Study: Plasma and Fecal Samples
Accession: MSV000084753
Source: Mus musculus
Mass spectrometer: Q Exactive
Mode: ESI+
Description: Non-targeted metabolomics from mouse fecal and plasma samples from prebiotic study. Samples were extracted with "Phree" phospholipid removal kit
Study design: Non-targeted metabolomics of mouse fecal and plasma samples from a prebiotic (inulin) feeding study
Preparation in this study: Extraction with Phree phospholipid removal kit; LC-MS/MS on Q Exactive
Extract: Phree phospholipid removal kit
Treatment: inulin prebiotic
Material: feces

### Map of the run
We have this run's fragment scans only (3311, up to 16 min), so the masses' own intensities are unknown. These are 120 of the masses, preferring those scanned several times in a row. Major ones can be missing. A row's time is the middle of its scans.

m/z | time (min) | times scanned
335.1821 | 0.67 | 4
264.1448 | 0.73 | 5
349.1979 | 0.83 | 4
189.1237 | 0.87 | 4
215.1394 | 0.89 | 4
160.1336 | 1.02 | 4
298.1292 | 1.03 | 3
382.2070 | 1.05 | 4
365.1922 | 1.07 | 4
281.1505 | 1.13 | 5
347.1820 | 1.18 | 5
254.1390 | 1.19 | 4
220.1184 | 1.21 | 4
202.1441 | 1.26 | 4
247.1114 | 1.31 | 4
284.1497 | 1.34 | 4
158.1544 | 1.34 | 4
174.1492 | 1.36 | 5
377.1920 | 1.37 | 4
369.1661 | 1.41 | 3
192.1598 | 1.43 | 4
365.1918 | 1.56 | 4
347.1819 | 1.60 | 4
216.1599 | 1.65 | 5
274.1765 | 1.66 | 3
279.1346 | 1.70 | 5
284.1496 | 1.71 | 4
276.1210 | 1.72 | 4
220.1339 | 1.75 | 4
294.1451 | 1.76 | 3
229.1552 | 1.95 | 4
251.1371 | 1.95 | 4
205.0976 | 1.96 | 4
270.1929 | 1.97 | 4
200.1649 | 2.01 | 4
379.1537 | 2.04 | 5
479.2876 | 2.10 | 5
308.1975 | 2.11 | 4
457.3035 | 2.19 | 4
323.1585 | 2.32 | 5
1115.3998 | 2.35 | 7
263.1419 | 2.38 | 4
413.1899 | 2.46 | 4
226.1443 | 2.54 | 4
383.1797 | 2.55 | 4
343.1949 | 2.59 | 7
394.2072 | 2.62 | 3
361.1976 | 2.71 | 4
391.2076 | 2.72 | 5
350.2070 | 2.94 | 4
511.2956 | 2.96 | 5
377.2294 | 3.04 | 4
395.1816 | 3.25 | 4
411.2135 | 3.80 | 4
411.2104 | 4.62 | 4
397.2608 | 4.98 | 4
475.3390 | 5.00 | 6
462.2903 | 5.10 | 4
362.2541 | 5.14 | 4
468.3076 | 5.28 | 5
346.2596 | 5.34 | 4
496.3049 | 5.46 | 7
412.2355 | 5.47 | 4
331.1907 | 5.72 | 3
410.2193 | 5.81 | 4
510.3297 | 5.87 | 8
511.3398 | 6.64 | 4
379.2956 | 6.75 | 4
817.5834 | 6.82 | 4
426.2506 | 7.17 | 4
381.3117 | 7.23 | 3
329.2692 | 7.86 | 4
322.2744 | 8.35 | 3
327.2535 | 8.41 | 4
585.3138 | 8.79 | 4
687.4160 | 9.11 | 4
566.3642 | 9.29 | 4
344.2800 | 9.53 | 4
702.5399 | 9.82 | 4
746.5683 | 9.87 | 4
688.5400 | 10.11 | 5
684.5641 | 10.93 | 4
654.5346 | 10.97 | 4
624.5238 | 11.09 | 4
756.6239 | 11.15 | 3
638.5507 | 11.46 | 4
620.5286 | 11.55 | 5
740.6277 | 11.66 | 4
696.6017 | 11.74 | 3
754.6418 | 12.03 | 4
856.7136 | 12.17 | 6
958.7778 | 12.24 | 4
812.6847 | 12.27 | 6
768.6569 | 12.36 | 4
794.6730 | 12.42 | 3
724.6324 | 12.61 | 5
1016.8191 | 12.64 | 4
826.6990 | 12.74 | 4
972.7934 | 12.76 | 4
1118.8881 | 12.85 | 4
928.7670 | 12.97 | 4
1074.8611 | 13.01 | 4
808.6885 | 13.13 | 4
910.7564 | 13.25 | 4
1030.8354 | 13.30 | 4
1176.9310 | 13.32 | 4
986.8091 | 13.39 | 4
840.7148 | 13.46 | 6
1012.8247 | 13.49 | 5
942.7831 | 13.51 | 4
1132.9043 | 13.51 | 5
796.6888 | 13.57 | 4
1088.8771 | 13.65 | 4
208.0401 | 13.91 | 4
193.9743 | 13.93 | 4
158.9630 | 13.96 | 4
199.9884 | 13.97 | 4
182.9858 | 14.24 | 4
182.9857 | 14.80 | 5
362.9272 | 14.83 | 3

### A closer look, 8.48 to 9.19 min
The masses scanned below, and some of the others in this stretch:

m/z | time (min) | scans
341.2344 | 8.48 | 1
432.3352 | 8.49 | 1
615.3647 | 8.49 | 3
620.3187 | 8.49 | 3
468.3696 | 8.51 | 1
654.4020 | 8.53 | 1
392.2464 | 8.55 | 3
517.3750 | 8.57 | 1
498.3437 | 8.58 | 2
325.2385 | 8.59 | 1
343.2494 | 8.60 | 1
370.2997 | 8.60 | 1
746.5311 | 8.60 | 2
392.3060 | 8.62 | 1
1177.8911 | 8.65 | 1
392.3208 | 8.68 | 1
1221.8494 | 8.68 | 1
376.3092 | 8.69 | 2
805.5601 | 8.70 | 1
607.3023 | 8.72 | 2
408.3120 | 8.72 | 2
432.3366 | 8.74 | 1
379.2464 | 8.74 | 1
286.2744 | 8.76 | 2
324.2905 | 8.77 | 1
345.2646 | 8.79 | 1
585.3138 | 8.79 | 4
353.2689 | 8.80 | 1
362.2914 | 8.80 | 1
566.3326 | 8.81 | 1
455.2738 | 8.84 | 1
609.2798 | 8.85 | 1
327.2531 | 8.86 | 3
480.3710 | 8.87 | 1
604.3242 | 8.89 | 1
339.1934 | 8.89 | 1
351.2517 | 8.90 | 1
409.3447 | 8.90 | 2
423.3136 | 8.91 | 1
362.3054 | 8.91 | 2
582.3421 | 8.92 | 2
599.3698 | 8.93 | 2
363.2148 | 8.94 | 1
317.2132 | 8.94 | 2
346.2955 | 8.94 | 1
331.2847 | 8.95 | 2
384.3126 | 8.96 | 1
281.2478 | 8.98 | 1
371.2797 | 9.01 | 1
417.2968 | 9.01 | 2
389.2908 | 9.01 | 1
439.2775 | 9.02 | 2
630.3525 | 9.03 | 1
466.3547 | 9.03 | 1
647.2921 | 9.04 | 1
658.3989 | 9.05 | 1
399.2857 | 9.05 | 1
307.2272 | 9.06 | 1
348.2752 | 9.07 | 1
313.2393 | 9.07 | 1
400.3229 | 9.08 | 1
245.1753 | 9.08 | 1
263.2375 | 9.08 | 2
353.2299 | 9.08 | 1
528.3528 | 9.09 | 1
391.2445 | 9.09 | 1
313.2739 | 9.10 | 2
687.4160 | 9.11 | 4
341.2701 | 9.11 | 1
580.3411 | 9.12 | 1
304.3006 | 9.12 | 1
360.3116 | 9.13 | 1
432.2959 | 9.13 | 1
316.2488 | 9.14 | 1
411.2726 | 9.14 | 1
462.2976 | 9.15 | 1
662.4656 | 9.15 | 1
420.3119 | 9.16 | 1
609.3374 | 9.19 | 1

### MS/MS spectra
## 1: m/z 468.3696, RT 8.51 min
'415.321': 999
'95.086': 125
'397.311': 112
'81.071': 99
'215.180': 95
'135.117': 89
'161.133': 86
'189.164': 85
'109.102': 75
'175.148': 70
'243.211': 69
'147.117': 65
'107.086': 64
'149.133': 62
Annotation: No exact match. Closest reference: ChenoDeoxyCholic acid, CC(CCC(=O)O)C1CCC2C3C(O)CC4CC(O)CCC4(C)C3CCC12C ([M+NH4]+ 410.3265), shifted by +58.0419 (+C3H6O). So [M+NH4]+ of C27H46O5. The scaffold is a hypothesis.
Peaks: 81.071: C6H9+; 95.086: C7H11+; 107.086: C8H11+; 109.102: C8H13+; 135.117: C10H15+; 147.117: C11H15+; 149.133: C11H17+; 161.133: C12H17+; 175.148: C13H19+; 189.164: C14H21+; 215.180: C16H23+; 243.211: C18H27+; 397.311: C27H41O2+; 415.321: C27H43O3+ loss of 2 H2O + NH3

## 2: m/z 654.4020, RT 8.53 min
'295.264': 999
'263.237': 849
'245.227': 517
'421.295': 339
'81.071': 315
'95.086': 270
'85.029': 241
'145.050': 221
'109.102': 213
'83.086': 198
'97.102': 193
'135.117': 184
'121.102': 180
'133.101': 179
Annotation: Small ions: 135.117 C10H15+, 133.101 C10H13+, 121.102 C9H13+, 109.102 C8H13+, 97.102 C7H13+, 95.086 C7H11+, 85.029 C4H5O2+, 83.086 C6H11+, 81.071 C6H9+. Candidate ion formulas, none certain: C38H56NO8+ 0.45.

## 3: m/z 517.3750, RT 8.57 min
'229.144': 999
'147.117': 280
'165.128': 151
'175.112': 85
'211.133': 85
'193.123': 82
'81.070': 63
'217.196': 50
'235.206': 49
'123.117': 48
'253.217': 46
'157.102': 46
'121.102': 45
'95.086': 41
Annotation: Likely formula C28H52O8 ([M+H]+, ion C28H53O8+).
Peaks: 81.070: C6H9+; 95.086: C7H11+; 121.102: C9H13+; 123.117: C9H15+; 147.117: C11H15+; 157.102: C12H13+; 165.128: C11H17O+; 175.112: C12H15O+; 193.123: C12H17O2+; 211.133: C12H19O3+; 217.196: C16H25+; 229.144: C12H21O4+; 235.206: C16H27O+; 253.217: C16H29O2+

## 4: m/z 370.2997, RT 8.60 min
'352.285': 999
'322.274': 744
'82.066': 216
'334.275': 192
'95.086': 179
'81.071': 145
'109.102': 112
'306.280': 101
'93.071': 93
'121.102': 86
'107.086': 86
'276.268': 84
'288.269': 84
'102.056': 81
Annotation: Small ions: 121.102 C9H13+, 109.102 C8H13+, 107.086 C8H11+, 102.056 C4H8NO2+, 95.086 C7H11+, 93.071 C7H9+, 82.066 C5H8N+, 81.071 C6H9+.

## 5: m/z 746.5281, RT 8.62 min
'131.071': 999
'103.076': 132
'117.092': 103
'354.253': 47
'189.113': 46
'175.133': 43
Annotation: Likely formula C36H72O14 ([M+NH4]+, ion C36H76NO14+).
Possible structures for C36H72O14 [M+NH4]+ (probability): CC(O)COC(C)COC(C)COC(C)COC(C)COC(C)COC(C)COC(C)COC(C)COC(C)COC(C)COC(C)C(=O)O (in silico) 10%; CC(O)COC(C)COC(C)COC(C)COC(C)COC(C)COC(C)COC(C)COC(C)COC(C)COC(C)COCCC(=O)O 5%; other 85%
Peaks: 103.076: C5H11O2+; 117.092: C6H13O2+; 131.071: C6H11O3+; 175.133: C9H19O3+; 189.113: C9H17O4+

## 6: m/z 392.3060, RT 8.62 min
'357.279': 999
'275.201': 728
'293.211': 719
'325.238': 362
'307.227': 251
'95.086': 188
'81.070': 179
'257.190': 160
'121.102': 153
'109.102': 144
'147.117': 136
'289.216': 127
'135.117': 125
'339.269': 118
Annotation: Small ions: 147.117 C11H15+, 135.117 C10H15+, 121.102 C9H13+, 109.102 C8H13+, 95.086 C7H11+, 81.070 C6H9+.

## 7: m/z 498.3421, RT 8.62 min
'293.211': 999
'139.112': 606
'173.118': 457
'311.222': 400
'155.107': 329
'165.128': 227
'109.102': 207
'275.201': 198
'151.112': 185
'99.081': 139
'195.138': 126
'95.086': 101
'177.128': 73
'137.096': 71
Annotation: Tentative composition C27H48NO7+.
Peaks: 95.086: C7H11+; 99.081: C6H11O+; 109.102: C8H13+; 137.096: C9H13O+; 139.112: C9H15O+; 151.112: C10H15O+; 155.107: C9H15O2+; 165.128: C11H17O+; 173.118: C9H17O3+; 177.128: C12H17O+; 195.138: C12H19O2+; 275.201: C18H27O2+; 293.211: C18H29O3+; 311.222: C18H31O4+ loss of C9H17NO3

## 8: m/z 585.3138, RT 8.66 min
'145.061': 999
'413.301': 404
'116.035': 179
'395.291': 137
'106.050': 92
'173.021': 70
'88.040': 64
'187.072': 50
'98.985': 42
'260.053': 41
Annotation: Likely formula C25H49N2O11P ([M+H]+, ion C25H50N2O11P+). Likely class: Carboxylic acids and derivatives.
Possible structures for C25H49N2O11P [M+H]+ (probability): CC(C)CCCCCCCCCCCC(O)CC(=O)NCC(=O)NC(COP(=O)(O)OCC(O)CO)C(=O)O (in silico) 15%; other 85%
Peaks: 88.040: C3H6NO2+; 98.985: H4O4P+; 106.050: C3H8NO3+; 116.035: C4H6NO3+; 145.061: C5H9N2O3+; 173.021: C3H10O6P+; 187.072: C7H11N2O4+; 260.053: C6H15NO8P+; 395.291: C22H39N2O4+; 413.301: C22H41N2O5+ loss of C3H9O6P

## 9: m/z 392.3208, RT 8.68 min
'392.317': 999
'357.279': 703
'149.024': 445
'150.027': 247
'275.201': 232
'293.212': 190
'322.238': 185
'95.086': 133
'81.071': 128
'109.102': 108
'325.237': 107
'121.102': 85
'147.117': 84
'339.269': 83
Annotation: Small ions: 147.117 C11H15+, 121.102 C9H13+, 109.102 C8H13+, 95.086 C7H11+, 81.071 C6H9+.

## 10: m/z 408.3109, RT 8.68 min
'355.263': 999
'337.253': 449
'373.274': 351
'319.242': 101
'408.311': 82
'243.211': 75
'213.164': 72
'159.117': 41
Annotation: Tentatively 7alpha-hydroxy-3-oxo-5beta-cholan-24-oate, CC(CCC(=O)O)C1CCC2C3C(O)CC4CC(=O)CCC4(C)C3CCC12C or a related isomer (C24H38O4, [M+NH4]+). Likely class: Steroids and steroid derivatives.
Peaks: 159.117: C12H15+; 213.164: C16H21+; 243.211: C18H27+ loss of C6H15NO4; 319.242: C24H31+; 337.253: C24H33O+; 355.263: C24H35O2+ loss of 2 H2O + NH3; 373.274: C24H37O3+ loss of H2O + NH3; 408.311: precursor

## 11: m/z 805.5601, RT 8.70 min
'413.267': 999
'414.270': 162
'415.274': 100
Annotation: Tentatively CC(CCC(=O)O)C1CCC2C3C(O)CC4CC(OC(=O)CCC(C)C5CCC6C7C(O)CC8CC(O)CCC8(C)C7CC(O)C56C)CCC4(C)C3CCC12C or a related isomer (C48H78O8, [M+Na]+). This ion alone may not settle the call.
Peaks: 413.267: C24H38NaO4+

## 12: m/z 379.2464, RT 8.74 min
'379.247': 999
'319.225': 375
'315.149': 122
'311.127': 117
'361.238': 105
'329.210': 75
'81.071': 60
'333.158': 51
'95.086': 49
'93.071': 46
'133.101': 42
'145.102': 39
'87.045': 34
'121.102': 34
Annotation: Tentative composition C20H36NaO5+. This ion alone may not settle the call.
Peaks: 81.071: C6H9+; 87.045: C4H7O2+; 93.071: C7H9+; 95.086: C7H11+; 121.102: C9H13+; 133.101: C10H13+; 145.102: C11H13+; 319.225: C18H32NaO3+ loss of C2H4O2; 361.238: C20H34NaO4+ loss of H2O; 379.247: precursor

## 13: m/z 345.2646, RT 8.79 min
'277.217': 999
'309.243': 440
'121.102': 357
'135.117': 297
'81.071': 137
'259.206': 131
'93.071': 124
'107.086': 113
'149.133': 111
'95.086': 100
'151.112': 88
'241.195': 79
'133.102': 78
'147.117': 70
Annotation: Likely formula C19H36O5 ([M+H]+, ion C19H37O5+). Likely class: Fatty Acyls.
Peaks: 81.071: C6H9+; 93.071: C7H9+; 95.086: C7H11+; 107.086: C8H11+; 121.102: C9H13+; 133.102: C10H13+; 135.117: C10H15+; 147.117: C11H15+; 149.133: C11H17+; 151.112: C10H15O+; 241.195: C18H25+; 259.206: C18H27O+; 277.217: C18H29O2+; 309.243: C19H33O3+ loss of 2 H2O

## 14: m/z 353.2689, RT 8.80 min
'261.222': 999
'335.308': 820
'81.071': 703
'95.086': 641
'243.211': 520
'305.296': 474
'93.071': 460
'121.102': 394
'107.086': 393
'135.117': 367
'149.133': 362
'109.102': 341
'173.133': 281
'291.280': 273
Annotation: Tentatively the lipid MG 18:3 (C21H36O4, [M+H]+).
Peaks: 81.071: C6H9+; 93.071: C7H9+; 95.086: C7H11+; 107.086: C8H11+; 109.102: C8H13+; 121.102: C9H13+; 135.117: C10H15+; 149.133: C11H17+; 173.133: C13H17+; 243.211: C18H27+; 261.222: C18H29O+ loss of C3H8O3

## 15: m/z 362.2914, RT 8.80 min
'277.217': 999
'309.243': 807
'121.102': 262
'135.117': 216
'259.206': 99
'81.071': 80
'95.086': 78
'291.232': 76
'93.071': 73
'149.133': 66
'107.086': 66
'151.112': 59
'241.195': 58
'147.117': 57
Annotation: Comes out with scan 13, and together they fit one molecule, C19H36O5, as [M+H]+ there and [M+NH4]+ here. Tentatively the lipid FA 18:1;O3 methyl ester (C19H36O5, [M+NH4]+).
Peaks: 81.071: C6H9+; 93.071: C7H9+; 95.086: C7H11+; 107.086: C8H11+; 121.102: C9H13+; 135.117: C10H15+; 147.117: C11H15+; 149.133: C11H17+; 151.112: C10H15O+; 259.206: C18H27O+; 277.217: C18H29O2+; 291.232: C19H31O2+; 309.243: C19H33O3+ loss of 2 H2O + NH3

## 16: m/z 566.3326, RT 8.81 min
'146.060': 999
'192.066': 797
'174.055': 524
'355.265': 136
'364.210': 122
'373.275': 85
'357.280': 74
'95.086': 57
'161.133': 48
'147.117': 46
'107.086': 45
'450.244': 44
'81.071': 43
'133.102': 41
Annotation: Candidate ion formulas, none certain: C30H48NO9+ 0.77. Under C30H48NO9+: assigned product ions: 373.275 C24H37O3+, 357.280 C24H37O2+, 355.265 C24H35O2+, 192.066 C10H10NO3+, 174.055 C10H8NO2+, 161.133 C12H17+, 147.117 C11H15+, 133.102 C10H13+, 107.086 C8H11+, 95.086 C7H11+, 81.071 C6H9+.

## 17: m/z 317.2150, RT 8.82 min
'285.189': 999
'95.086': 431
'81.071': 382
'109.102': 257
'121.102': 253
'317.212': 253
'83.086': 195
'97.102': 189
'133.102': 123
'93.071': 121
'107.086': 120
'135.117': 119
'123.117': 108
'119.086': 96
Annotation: Formula only (level 4): ion C17H33O3S+; adduct uncertain.
Peaks: 81.071: C6H9+; 83.086: C6H11+; 93.071: C7H9+; 95.086: C7H11+; 97.102: C7H13+; 107.086: C8H11+; 109.102: C8H13+; 119.086: C9H11+; 121.102: C9H13+; 123.117: C9H15+ loss of C8H18O3S; 133.102: C10H13+; 135.117: C10H15+; 285.189: C16H29O2S+ loss of CH4O; 317.212: precursor

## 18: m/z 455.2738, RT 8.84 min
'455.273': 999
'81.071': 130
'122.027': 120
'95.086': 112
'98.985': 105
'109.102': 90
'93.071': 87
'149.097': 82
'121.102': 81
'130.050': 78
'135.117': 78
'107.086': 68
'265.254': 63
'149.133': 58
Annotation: Small ions: 149.133 C11H17+, 149.097 C10H13O+, 135.117 C10H15+, 130.050 C5H8NO3+, 121.102 C9H13+, 109.102 C8H13+, 107.086 C8H11+, 95.086 C7H11+, 93.071 C7H9+, 81.071 C6H9+.

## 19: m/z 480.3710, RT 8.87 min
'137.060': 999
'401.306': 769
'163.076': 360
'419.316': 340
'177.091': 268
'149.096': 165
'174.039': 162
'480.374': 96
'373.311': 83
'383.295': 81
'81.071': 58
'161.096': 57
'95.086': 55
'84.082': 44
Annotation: Small ions: 95.086 C7H11+, 81.071 C6H9+. Candidate ion formulas, none certain: C28H50NO5+ 0.44.

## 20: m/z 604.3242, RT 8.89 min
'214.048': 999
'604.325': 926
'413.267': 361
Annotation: Likely formula C34H47NO7 ([M+Na]+, ion C34H47NNaO7+). A better scan would help confirm this.
Possible structures for C34H47NO7 [M+Na]+ (probability): CC(CCC(=O)O)C1CCC2C3C(O)CC4CC(OC(=O)CC5C(=O)Nc6ccccc65)CCC4(C)C3CC(O)C12C (in silico) 14%; other 86%
Peaks: 214.048: C10H9NNaO3+; 413.267: C24H38NaO4+ loss of C10H9NO3; 604.325: precursor

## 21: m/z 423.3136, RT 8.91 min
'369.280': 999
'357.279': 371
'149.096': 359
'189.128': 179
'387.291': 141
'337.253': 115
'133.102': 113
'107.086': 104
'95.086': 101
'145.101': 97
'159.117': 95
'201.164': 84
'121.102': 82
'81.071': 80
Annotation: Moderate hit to Cholic Acid, Methyl Ester, C(C)(CCC(=O)OC)C1CCC2C3C(O)CC4CC(O)CCC4(C)C3CC(O)C12C; C25H42O5 as [M+H]+. The formula is firmer than the structure. Alternative with the same formula: COC(=O)CCC(C)C1CCC2C3C(O)C(O)C4CC(O)CCC4(C)C3CCC12C.
Peaks: 81.071: C6H9+; 95.086: C7H11+; 107.086: C8H11+; 121.102: C9H13+; 133.102: C10H13+; 145.101: C11H13+; 159.117: C12H15+; 201.164: C15H21+; 337.253: C24H33O+; 369.280: C25H37O2+ loss of 3 H2O; 387.291: C25H39O3+ loss of 2 H2O

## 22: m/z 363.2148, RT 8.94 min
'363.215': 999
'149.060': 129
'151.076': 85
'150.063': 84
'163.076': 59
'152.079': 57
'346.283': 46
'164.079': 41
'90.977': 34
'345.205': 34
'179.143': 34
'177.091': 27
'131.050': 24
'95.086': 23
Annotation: Ion formula C19H32NaO5+; adduct and structure open. This ion alone may not settle the call.
Peaks: 95.086: C7H11+; 131.050: C9H7O+; 149.060: C9H9O2+; 151.076: C9H11O2+; 163.076: C10H11O2+; 177.091: C11H13O2+; 179.143: C12H19O+ loss of C7H13NaO4; 345.205: C19H30NaO4+ loss of H2O; 363.215: precursor

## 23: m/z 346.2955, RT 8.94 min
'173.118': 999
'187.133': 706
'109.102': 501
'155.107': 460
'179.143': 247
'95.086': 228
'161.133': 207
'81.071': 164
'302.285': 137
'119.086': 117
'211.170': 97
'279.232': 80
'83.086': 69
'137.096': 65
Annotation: Tentatively the lipid FA 19:1;O2 (C19H36O4, [M+NH4]+).
Peaks: 81.071: C6H9+; 83.086: C6H11+; 95.086: C7H11+; 109.102: C8H13+; 119.086: C9H11+; 137.096: C9H13O+; 155.107: C9H15O2+; 161.133: C12H17+; 173.118: C9H17O3+ loss of C10H23NO; 179.143: C12H19O+; 187.133: C10H19O3+ loss of C9H21NO; 279.232: C18H31O2+

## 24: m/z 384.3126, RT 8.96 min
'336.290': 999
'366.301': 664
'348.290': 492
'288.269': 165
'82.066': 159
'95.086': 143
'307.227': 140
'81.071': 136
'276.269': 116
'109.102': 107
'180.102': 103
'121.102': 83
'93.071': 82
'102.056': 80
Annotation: Ion formula C22H42NO4+; adduct and structure open.
Peaks: 81.071: C6H9+; 82.066: C5H8N+; 93.071: C7H9+; 95.086: C7H11+; 102.056: C4H8NO2+; 109.102: C8H13+; 121.102: C9H13+; 180.102: C10H14NO2+; 276.269: C19H34N+ loss of C3H8O4; 288.269: C20H34N+; 307.227: C19H31O3+; 336.290: C21H38NO2+ loss of CH4O2; 348.290: C22H38NO2+ loss of 2 H2O; 366.301: C22H40NO3+ loss of H2O

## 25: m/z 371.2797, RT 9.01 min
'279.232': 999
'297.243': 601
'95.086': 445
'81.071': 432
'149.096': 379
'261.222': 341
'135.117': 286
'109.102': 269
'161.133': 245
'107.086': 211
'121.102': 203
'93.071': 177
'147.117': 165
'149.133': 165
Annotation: Ion formula C21H39O5+; adduct and structure open.
Peaks: 81.071: C6H9+; 93.071: C7H9+; 95.086: C7H11+; 107.086: C8H11+; 109.102: C8H13+; 121.102: C9H13+; 135.117: C10H15+; 147.117: C11H15+; 149.096: C10H13O+; 149.133: C11H17+; 161.133: C12H17+; 261.222: C18H29O+; 279.232: C18H31O2+ loss of C3H8O3; 297.243: C18H33O3+ loss of C3H6O2

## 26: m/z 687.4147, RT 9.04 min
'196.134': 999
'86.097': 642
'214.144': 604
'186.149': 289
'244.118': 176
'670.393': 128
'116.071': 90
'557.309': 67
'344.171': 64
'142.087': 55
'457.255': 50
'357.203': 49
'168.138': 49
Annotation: Likely formula C33H55N3O11 ([M+NH4]+, ion C33H59N4O11+). Likely class: Peptidomimetics.
Possible structures for C33H55N3O11 [M+NH4]+ (probability): CC(C)C1OC(=O)C(C(C)C)N(C)C(=O)C(C(C)C)OC(=O)C(C(C)C(=O)O)N(C)C(=O)C(C(C)C)OC(=O)C(C(C)C)N(C)C1=O (in silico) 20%; CC(C)C1OC(=O)C(C(C)C)N(C)C(=O)C(C(C)C)OC(=O)C(C(C)C)N(C)C(=O)C(C(C)C(=O)O)OC(=O)C(C(C)C)N(C)C1=O (in silico) 3%; other 77%
Peaks: 86.097: C5H12N+; 116.071: C5H10NO2+; 142.087: C7H12NO2+; 168.138: C10H18NO+; 186.149: C10H20NO2+; 196.134: C11H18NO2+; 214.144: C11H20NO3+; 244.118: C11H18NO5+; 344.171: C16H26NO7+; 357.203: C17H29N2O6+; 457.255: C22H37N2O8+; 557.309: C27H45N2O10+ loss of C6H14N2O; 670.393: C33H56N3O11+ loss of NH3

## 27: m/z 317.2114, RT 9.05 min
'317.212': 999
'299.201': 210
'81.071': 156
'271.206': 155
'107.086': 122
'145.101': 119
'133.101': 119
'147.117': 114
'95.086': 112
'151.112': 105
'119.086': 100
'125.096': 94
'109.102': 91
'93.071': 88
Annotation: Ion formula C20H29O3+; adduct and structure open.
Peaks: 81.071: C6H9+; 93.071: C7H9+; 95.086: C7H11+; 107.086: C8H11+; 109.102: C8H13+; 119.086: C9H11+ loss of C11H18O3; 125.096: C8H13O+ loss of C12H16O2; 133.101: C10H13+ loss of C10H16O3; 145.101: C11H13+ loss of C9H16O3; 147.117: C11H15+ loss of C9H14O3; 151.112: C10H15O+ loss of C10H14O2; 271.206: C19H27O+ loss of CH2O2; 299.201: C20H27O2+ loss of H2O; 317.212: precursor

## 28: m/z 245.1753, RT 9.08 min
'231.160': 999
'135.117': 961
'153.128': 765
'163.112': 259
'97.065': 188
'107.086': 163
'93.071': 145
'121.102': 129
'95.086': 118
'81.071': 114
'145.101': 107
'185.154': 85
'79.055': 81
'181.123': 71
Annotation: Likely formula C13H24O4 ([M+H]+, ion C13H25O4+). Likely class: Fatty Acyls.
Possible structures for C13H24O4 [M+H]+ (probability): Dimethyl undecanedioate, COC(=O)CCCCCCCCCC(=O)OC 14%; 12-methoxy-12-oxododecanoic acid, COC(=O)CCCCCCCCCCC(=O)O 4%; other 82%
Peaks: 79.055: C6H7+; 81.071: C6H9+ loss of C7H16O4; 93.071: C7H9+; 95.086: C7H11+ loss of C6H14O4; 97.065: C6H9O+ loss of C7H16O3; 107.086: C8H11+; 121.102: C9H13+; 135.117: C10H15+; 145.101: C11H13+; 153.128: C10H17O+ loss of C3H8O3; 163.112: C11H15O+; 181.123: C11H17O2+; 185.154: C11H21O2+ loss of C2H4O2; 231.160: C12H23O4+ loss of CH2

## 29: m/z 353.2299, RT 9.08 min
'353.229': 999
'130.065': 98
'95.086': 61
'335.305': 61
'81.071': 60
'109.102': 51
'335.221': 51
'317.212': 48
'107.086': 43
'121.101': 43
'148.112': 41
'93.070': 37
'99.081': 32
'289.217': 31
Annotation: Likely formula C18H34O5 ([M+Na]+, ion C18H34NaO5+). Likely class: Fatty Acyls. This ion alone may not settle the call.
Peaks: 81.071: C6H9+; 93.070: C7H9+; 95.086: C7H11+; 99.081: C6H11O+; 107.086: C8H11+; 109.102: C8H13+; 121.101: C9H13+; 335.221: C18H32NaO4+ loss of H2O; 353.229: precursor

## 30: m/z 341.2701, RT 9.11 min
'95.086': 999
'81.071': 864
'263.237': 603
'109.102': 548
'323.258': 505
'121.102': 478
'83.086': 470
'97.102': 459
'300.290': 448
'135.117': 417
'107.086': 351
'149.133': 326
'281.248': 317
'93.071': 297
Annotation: Likely formula C20H36O4 ([M+H]+, ion C20H37O4+).
Possible structures for C20H36O4 [M+H]+ (probability): acetyl (Z,12R)-12-hydroxyoctadec-9-enoate, CCCCCCC(O)CC=CCCCCCCCC(=O)OC(C)=O 6%; 8-acetyloxyoctadec-9-enoic acid, CCCCCCCCC=CC(CCCCCCC(=O)O)OC(C)=O 5%; 12-acetyloxyoctadec-9-enoic acid, CCCCCCC(CC=CCCCCCCCC(=O)O)OC(C)=O 5%; 1,2-dihydroxyethyl (9Z,12Z)-octadeca-9,12-dienoate, CCCCCC=CCC=CCCCCCCCC(=O)OC(O)CO 3%; other 81%
Peaks: 81.071: C6H9+; 83.086: C6H11+; 93.071: C7H9+; 95.086: C7H11+; 97.102: C7H13+; 107.086: C8H11+; 109.102: C8H13+; 121.102: C9H13+; 135.117: C10H15+; 149.133: C11H17+ loss of C9H20O4; 263.237: C18H31O+ loss of C2H6O3; 281.248: C18H33O2+ loss of C2H4O2; 323.258: C20H35O3+ loss of H2O

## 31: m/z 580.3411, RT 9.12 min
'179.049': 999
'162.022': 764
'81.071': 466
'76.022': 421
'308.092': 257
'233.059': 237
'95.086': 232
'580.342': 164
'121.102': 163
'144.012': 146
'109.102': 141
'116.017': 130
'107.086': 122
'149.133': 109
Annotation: Likely formula C30H49N3O6S ([M+H]+, ion C30H50N3O6S+). Likely class: Carboxylic acids and derivatives.
Possible structures for C30H49N3O6S [M+H]+ (probability): CC(C)=CCCC(C)=CCCC(C)=CCCC(C)=CCSCC(NC(=O)CCC(N)C(=O)O)C(=O)NCC(=O)O 47%; CC(C)=CCCC(C)=CCCC(C)=CCCC(C)=CCNC(CCC(=O)NC(CS)C(=O)NCC(=O)O)C(=O)O 14%; other 39%
Peaks: 76.022: C2H6NS+; 81.071: C6H9+; 95.086: C7H11+; 107.086: C8H11+; 109.102: C8H13+; 116.017: C4H6NOS+; 121.102: C9H13+; 144.012: C5H6NO2S+; 149.133: C11H17+; 162.022: C5H8NO3S+; 580.342: precursor

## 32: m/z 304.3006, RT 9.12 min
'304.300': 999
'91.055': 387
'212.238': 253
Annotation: [M]+ of C21H38N: Benzododecinium, CCCCCCCCCCCC[N+](C)(C)Cc1ccccc1, or an isomer much like it. Likely class: Benzene and substituted derivatives.
Peaks: 91.055: C7H7+; 212.238: C14H30N+ loss of C7H8; 304.300: precursor

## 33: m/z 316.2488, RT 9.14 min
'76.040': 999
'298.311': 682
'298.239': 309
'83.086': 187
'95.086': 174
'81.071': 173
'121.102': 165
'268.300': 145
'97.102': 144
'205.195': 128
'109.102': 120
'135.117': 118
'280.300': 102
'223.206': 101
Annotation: Ion formula C17H34NO4+; adduct and structure open. Likely class: Carboxylic acids and derivatives.
Peaks: 76.040: C2H6NO2+; 81.071: C6H9+; 83.086: C6H11+; 95.086: C7H11+; 97.102: C7H13+; 109.102: C8H13+; 121.102: C9H13+; 135.117: C10H15+; 205.195: C15H25+; 223.206: C15H27O+ loss of C2H7NO3; 298.239: C17H32NO3+ loss of H2O

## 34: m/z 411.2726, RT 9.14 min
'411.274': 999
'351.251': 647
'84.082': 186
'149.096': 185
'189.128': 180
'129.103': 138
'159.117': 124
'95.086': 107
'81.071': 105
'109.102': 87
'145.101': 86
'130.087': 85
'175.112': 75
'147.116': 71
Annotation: Losses from the precursor: C2H4O2 to 351.251. Small ions: 159.117 C12H15+, 149.096 C10H13O+, 145.101 C11H13+, 130.087 C6H12NO2+, 129.103 C6H13N2O+, 109.102 C8H13+, 95.086 C7H11+, 84.082 C5H10N+, 81.071 C6H9+. Often a marker: 84.082 (lysine or pipecolate immonium); isomers are possible. Candidate ion formulas, none certain: C19H35N6O4+ 0.11.

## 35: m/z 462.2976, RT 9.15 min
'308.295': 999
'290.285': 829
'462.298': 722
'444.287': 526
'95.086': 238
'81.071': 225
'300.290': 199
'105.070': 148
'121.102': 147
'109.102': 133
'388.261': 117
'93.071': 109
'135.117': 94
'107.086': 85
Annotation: Likely the lipid LPE O-18:3 (C23H44NO6P, [M+H]+).
Peaks: 81.071: C6H9+; 93.071: C7H9+; 95.086: C7H11+; 105.070: C8H9+; 107.086: C8H11+; 109.102: C8H13+; 121.102: C9H13+; 135.117: C10H15+; 290.285: C20H36N+ loss of C3H9O6P; 300.290: C18H38NO2+ loss of C5H7O4P; 308.295: C20H38NO+ loss of C3H7O5P; 388.261: C20H39NO4P+ loss of C3H6O2; 444.287: C23H43NO5P+ loss of H2O; 462.298: precursor

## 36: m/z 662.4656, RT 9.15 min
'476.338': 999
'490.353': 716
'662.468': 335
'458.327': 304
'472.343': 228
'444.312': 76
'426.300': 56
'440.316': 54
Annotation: Candidate ion formulas, none certain: C38H64NO8+ 0.41.

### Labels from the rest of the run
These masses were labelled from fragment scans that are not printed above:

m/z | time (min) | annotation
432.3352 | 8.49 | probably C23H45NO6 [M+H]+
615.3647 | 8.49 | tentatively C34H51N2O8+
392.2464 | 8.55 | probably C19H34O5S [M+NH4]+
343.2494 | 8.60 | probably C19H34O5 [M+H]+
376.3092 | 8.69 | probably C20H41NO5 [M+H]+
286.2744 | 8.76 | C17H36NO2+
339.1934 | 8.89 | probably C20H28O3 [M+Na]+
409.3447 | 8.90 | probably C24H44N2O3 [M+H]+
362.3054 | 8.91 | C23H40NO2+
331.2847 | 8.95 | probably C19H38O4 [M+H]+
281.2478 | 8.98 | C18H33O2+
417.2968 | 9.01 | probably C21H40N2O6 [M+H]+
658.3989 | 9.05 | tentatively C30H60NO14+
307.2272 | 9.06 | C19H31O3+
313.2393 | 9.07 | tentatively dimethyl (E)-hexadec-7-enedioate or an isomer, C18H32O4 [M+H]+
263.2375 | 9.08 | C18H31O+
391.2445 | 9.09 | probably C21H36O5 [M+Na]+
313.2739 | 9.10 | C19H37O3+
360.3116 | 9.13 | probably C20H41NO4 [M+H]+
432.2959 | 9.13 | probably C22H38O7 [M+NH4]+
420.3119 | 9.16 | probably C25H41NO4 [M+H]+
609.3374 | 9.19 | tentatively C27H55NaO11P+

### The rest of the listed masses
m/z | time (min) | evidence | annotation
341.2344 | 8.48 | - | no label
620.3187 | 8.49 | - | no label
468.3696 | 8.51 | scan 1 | probably C27H46O5 [M+NH4]+
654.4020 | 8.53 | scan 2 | no label
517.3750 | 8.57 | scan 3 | probably C28H52O8 [M+H]+
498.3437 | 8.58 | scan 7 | tentatively C27H48NO7+
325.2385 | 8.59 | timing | probably [M+H-H2O]+ of the molecule that gives 343.2494 (C19H34O5)
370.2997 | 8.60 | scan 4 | no label
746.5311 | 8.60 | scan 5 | probably C36H72O14 [M+NH4]+
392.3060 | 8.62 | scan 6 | no label
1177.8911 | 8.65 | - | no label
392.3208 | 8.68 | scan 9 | no label
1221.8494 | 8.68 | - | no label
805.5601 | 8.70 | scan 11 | tentatively CC(CCC(=O)O)C1CCC2C3C(O)CC4CC(OC(=O)CCC(C)C5CCC6C7C(O)CC8CC(O)CCC8(C)C7CC(O)C56C)CCC4(C)C3CCC12C or an isomer, C48H78O8 [M+Na]+
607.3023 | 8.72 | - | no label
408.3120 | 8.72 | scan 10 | tentatively 7alpha-hydroxy-3-oxo-5beta-cholan-24-oate or an isomer, C24H38O4 [M+NH4]+
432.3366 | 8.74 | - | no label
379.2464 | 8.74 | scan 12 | tentatively C20H36NaO5+
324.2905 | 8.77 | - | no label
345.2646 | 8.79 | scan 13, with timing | probably [M+H]+ of the molecule that gives 362.2914 (tentatively FA 18:1;O3 methyl ester)
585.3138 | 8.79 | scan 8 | probably C25H49N2O11P [M+H]+
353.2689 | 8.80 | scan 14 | tentatively MG 18:3, C21H36O4 [M+H]+
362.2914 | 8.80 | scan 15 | tentatively FA 18:1;O3 methyl ester, C19H36O5 [M+NH4]+
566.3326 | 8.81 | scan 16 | no label
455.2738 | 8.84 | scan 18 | no label
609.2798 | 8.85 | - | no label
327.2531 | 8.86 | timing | probably [M+H-H2O]+ of the molecule that gives 362.2914 (tentatively FA 18:1;O3 methyl ester)
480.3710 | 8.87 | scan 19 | no label
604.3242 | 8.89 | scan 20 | probably C34H47NO7 [M+Na]+
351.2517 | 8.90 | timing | probably [M+Na]+ of the molecule that gives 346.2955 (tentatively FA 19:1;O2)
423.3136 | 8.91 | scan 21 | tentatively Cholic Acid, Methyl Ester or an isomer, C25H42O5 [M+H]+
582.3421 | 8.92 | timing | probably [M+H]+ of the molecule that gives 604.3242 (C34H47NO7)
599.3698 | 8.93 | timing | probably [M+NH4]+ of the molecule that gives 604.3242 (C34H47NO7)
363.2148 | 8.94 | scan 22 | probably C19H32NaO5+
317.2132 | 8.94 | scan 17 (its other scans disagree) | C17H33O3S+
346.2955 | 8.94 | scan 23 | tentatively FA 19:1;O2, C19H36O4 [M+NH4]+
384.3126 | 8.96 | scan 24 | C22H42NO4+
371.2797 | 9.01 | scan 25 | C21H39O5+
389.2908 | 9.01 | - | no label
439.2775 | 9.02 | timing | probably [M+Na]+ of the molecule that gives 417.2968 (C21H40N2O6)
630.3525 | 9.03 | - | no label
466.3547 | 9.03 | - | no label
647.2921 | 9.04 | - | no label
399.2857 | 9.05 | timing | probably [M+H-H2O]+ of the molecule that gives 417.2968 (C21H40N2O6)
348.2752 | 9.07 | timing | probably [M+NH4]+ of the molecule that gives 353.2299 (C18H34O5)
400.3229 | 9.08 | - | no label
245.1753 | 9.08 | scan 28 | probably C13H24O4 [M+H]+
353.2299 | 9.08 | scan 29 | probably C18H34O5 [M+Na]+
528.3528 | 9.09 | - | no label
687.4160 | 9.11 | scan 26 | probably C33H55N3O11 [M+NH4]+
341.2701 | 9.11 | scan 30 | probably C20H36O4 [M+H]+
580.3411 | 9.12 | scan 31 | probably C30H49N3O6S [M+H]+
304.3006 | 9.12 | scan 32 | Benzododecinium or an isomer, C21H38N [M]+, usually a lab contaminant
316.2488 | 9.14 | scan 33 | C17H34NO4+
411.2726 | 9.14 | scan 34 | no label
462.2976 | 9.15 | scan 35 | likely LPE O-18:3, C23H44NO6P [M+H]+
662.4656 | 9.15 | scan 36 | no label

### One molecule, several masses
- At 8.60 min, 2 masses probably come from one molecule, C19H34O5: 343.2494 [M+H]+ and 325.2385 [M+H-H2O]+.
- At 8.80 min, 3 masses probably come from one molecule, tentatively FA 18:1;O3 methyl ester (C19H36O5): 362.2914 [M+NH4]+, 345.2646 [M+H]+ and 327.2531 [M+H-H2O]+.
- At 8.89 min, 3 masses probably come from one molecule, C34H47NO7: 604.3242 [M+Na]+, 582.3421 [M+H]+ and 599.3698 [M+NH4]+.
- At 8.94 min, 2 masses probably come from one molecule, tentatively FA 19:1;O2 (C19H36O4): 346.2955 [M+NH4]+ and 351.2517 [M+Na]+.
- At 9.01 min, 3 masses probably come from one molecule, C21H40N2O6: 417.2968 [M+H]+, 439.2775 [M+Na]+ and 399.2857 [M+H-H2O]+.
- At 9.08 min, 2 masses probably come from one molecule, C18H34O5: 353.2299 [M+Na]+ and 348.2752 [M+NH4]+.